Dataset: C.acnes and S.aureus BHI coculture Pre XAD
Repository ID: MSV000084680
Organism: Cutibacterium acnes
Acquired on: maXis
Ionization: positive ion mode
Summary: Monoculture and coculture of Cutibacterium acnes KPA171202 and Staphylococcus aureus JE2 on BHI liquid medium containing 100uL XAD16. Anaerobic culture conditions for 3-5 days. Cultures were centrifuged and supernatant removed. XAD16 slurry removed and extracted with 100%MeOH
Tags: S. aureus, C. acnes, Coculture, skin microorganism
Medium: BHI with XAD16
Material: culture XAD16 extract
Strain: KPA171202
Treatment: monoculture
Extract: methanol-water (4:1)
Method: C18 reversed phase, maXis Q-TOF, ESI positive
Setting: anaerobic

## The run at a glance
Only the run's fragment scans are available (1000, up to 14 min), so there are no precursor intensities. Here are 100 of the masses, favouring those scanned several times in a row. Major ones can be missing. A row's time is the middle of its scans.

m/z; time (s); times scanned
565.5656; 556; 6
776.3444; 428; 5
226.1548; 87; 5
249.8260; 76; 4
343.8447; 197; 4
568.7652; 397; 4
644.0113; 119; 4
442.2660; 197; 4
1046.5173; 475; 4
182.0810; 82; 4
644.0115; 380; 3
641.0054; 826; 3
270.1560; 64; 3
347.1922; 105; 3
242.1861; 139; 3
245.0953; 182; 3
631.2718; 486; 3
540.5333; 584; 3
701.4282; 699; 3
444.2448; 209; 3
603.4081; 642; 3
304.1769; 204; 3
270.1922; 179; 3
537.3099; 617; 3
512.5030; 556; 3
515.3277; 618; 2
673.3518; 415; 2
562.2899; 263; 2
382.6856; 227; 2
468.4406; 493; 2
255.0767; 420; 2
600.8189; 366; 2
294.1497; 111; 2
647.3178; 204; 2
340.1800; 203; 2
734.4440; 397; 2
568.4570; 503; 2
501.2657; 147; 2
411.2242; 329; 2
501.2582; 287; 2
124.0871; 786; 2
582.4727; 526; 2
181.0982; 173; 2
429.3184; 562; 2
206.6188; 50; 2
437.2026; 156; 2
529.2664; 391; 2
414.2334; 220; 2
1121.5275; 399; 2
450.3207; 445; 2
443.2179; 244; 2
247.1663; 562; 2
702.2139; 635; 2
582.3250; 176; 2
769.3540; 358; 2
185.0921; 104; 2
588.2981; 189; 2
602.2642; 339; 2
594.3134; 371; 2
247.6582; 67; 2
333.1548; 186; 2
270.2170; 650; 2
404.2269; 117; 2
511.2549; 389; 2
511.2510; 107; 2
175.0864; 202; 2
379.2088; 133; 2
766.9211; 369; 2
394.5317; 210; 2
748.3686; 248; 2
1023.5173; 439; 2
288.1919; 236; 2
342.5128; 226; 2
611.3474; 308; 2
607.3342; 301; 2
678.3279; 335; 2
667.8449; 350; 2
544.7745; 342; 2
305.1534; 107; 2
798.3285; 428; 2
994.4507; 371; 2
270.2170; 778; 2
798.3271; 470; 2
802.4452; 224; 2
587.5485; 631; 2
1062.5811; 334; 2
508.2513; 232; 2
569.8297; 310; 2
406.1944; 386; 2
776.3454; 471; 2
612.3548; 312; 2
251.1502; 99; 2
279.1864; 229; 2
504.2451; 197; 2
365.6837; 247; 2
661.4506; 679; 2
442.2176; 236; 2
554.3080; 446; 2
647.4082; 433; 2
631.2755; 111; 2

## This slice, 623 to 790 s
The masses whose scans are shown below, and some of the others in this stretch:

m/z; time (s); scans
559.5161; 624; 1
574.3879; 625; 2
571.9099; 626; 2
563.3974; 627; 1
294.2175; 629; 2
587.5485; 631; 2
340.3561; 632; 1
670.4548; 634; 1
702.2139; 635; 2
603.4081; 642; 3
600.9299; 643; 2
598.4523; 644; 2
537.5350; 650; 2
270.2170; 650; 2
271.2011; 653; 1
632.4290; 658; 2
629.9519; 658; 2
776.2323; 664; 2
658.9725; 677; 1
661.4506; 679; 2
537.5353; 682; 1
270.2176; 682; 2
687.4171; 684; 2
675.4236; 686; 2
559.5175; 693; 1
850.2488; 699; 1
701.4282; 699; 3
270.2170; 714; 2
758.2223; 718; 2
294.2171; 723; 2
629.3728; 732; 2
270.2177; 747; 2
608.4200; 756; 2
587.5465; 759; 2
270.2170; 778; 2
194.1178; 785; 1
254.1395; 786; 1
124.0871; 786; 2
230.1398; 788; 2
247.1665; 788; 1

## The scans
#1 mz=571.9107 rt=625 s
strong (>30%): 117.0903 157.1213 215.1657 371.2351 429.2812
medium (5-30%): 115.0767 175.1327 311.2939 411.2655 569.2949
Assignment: No confident match or formula.

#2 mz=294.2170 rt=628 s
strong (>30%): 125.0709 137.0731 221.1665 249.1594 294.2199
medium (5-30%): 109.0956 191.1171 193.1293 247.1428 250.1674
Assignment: Mass differences fit C2H7N to 249.1594. Fragments with one fitting formula: 125.0709 C6H9N2O+.

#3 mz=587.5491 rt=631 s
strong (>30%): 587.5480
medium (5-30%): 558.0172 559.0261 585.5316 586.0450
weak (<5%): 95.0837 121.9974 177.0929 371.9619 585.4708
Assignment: The ion is C36H72N2NaO2+. Another ion of the same compound would help confirm this.

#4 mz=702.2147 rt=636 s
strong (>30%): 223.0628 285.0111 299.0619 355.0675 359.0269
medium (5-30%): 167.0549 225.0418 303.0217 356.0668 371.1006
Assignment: Reads as siloxane background ion.

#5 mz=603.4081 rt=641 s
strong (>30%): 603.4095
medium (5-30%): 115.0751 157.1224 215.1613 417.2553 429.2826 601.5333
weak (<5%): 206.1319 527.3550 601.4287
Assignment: Tentative composition C30H60NaO10+. This scan alone may not settle the call.

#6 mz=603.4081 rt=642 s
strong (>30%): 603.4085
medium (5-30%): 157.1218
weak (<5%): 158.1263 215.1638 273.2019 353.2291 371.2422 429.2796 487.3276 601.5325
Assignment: Tentative composition C30H60NaO10+. This scan alone may not settle the call.

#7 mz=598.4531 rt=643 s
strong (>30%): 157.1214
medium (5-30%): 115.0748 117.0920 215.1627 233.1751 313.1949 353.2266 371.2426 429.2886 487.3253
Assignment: C30H64NO10+; most likely C30H60O10 as [M+NH4]+. No structure assigned. Another ion of the same compound would help confirm this.
Assigned peaks:
- m/z 233.1751 C12H25O4+
- m/z 157.1214 C9H17O2+
- m/z 115.0748 C6H11O2+

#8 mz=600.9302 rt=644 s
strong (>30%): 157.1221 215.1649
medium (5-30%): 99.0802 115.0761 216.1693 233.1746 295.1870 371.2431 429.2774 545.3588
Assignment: Fragments with one fitting formula: 115.0761 C6H11O2+.

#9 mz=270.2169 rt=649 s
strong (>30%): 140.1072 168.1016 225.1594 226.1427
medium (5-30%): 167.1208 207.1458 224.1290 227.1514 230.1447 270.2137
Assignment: The ion is C14H28N3O2+. This scan alone may not settle the call.
Assigned peaks:
- m/z 225.1594 C12H21N2O2+ loss of C2H7N
- m/z 168.1016 C9H14NO2+
- m/z 140.1072 C8H14NO+

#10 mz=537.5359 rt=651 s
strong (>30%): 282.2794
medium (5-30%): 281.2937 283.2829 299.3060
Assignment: Tentatively N-[2-(hexadecanoylamino)ethyl]hexadecanamide, CCCCCCCCCCCCCCCC(=O)NCCNC(=O)CCCCCCCCCCCCCCC or a related isomer (C34H68N2O2, [M+H]+). Class: Fatty Acyls.
Assigned peaks:
- m/z 299.3060 C18H39N2O+
- m/z 282.2794 C18H36NO+
- m/z 281.2937 C18H37N2+

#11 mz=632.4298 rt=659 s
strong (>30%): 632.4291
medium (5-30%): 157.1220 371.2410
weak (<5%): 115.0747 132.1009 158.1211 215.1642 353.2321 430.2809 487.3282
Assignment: Formula candidates: C33H63NO8P+ 0.18.

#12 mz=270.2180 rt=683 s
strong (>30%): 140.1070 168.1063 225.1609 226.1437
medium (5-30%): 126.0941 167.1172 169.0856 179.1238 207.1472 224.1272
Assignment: Tentative composition C14H28N3O2+. This scan alone may not settle the call.

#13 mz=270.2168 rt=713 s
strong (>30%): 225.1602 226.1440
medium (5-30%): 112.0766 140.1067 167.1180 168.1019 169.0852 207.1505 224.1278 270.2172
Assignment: Tentative composition C14H28N3O2+.
Assigned peaks:
- m/z 270.2172 C14H28N3O2+ precursor
- m/z 225.1602 C12H21N2O2+ loss of C2H7N
- m/z 168.1019 C9H14NO2+
- m/z 167.1180 C9H15N2O+
- m/z 140.1067 C8H14NO+
- m/z 112.0766 C6H10NO+

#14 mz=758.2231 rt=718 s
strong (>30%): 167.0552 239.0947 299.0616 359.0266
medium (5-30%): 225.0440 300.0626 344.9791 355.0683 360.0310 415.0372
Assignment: Reads as siloxane background ion.

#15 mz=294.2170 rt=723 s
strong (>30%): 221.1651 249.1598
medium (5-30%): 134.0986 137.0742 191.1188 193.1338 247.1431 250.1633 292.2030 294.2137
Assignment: Formula candidates: C16H28N3O2+ 0.26. Mass differences fit C2H7N to 249.1598.

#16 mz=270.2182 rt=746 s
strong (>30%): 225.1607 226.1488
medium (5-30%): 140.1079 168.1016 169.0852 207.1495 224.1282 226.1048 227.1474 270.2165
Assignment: Tentative composition C14H28N3O2+.
Assigned peaks:
- m/z 270.2165 C14H28N3O2+ precursor
- m/z 225.1607 C12H21N2O2+ loss of C2H7N
- m/z 207.1495 C12H19N2O+
- m/z 168.1016 C9H14NO2+
- m/z 140.1079 C8H14NO+

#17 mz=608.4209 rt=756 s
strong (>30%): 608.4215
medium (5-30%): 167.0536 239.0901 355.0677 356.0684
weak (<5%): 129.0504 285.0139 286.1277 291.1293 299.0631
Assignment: Reads as siloxane background ion. This scan alone may not settle the call.

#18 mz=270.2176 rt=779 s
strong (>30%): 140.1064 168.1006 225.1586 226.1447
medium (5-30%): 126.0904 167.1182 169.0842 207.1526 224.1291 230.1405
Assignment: C14H28N3O2+; most likely C14H27N3O2 as [M+H]+. No structure assigned. This scan alone may not settle the call.
Assigned peaks:
- m/z 225.1586 C12H21N2O2+ loss of C2H7N
- m/z 167.1182 C9H15N2O+
- m/z 140.1064 C8H14NO+
- m/z 126.0904 C7H12NO+

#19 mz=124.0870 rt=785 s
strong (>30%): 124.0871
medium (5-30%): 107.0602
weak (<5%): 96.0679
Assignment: C6H10N3+; most likely C6H9N3 as [M+H]+. No structure assigned. This scan alone may not settle the call.
Structure candidates for C6H9N3 [M+H]+, most likely first:
- benzene-1,3,5-triamine, Nc1cc(N)cc(N)c1: 0.31
- benzene-1,2,4-triamine, Nc1ccc(N)c(N)c1: 0.13
- other: 0.56
Assigned peaks:
- m/z 124.0871 C6H10N3+ precursor
- m/z 107.0602 C6H7N2+ loss of NH3

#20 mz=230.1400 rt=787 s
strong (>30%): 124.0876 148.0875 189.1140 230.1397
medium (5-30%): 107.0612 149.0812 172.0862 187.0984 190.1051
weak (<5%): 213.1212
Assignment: The ion is C12H16N5+. Another ion of the same compound would help confirm this.
Assigned peaks:
- m/z 230.1397 C12H16N5+ precursor
- m/z 189.1140 C10H13N4+ loss of C2H3N
- m/z 187.0984 C10H11N4+ loss of C2H5N
- m/z 172.0862 C10H10N3+ loss of C2H6N2
- m/z 149.0812 C7H9N4+ loss of C5H7N
- m/z 148.0875 C8H10N3+ loss of C4H6N2
- m/z 124.0876 C6H10N3+
- m/z 107.0612 C6H7N2+

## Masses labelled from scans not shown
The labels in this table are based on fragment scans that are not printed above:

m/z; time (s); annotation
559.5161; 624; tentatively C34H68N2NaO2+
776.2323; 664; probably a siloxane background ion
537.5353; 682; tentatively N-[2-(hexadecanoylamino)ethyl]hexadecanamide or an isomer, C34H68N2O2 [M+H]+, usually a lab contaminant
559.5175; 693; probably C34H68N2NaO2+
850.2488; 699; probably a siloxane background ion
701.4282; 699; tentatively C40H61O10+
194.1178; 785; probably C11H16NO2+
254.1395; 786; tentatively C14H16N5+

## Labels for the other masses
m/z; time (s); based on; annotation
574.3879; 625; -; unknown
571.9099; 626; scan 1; unknown
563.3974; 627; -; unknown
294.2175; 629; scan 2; unknown
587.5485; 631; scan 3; probably C36H72N2NaO2+
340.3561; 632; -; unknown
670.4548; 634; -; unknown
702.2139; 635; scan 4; probably a siloxane background ion
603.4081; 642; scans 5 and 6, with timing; probably [M+Na]+ of the molecule that gives 598.4523 (C30H60O10)
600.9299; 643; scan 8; unknown
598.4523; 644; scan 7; probably C30H60O10 [M+NH4]+
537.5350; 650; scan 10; tentatively N-[2-(hexadecanoylamino)ethyl]hexadecanamide or an isomer, C34H68N2O2 [M+H]+, usually a lab contaminant
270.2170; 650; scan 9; probably C14H28N3O2+
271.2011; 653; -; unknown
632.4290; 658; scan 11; unknown
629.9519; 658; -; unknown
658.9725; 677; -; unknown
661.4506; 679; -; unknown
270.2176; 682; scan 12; tentatively C14H28N3O2+
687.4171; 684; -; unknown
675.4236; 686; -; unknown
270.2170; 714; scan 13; tentatively C14H28N3O2+
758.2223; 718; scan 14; probably a siloxane background ion
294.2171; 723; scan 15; unknown
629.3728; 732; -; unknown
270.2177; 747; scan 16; tentatively C14H28N3O2+
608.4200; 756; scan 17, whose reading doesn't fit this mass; unknown
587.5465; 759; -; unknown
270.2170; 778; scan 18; probably C14H27N3O2 [M+H]+
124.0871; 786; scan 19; probably C6H9N3 [M+H]+
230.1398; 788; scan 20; probably C12H16N5+
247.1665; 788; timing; probably [2M+H]+ of the molecule that gives 124.0871 (C6H9N3)

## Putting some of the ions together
- At 644 s, 2 masses probably come from one molecule, C30H60O10: 598.4523 [M+NH4]+ and 603.4081 [M+Na]+.
- At 786 s, 2 masses probably come from one molecule, C6H9N3: 124.0871 [M+H]+ and 247.1665 [2M+H]+.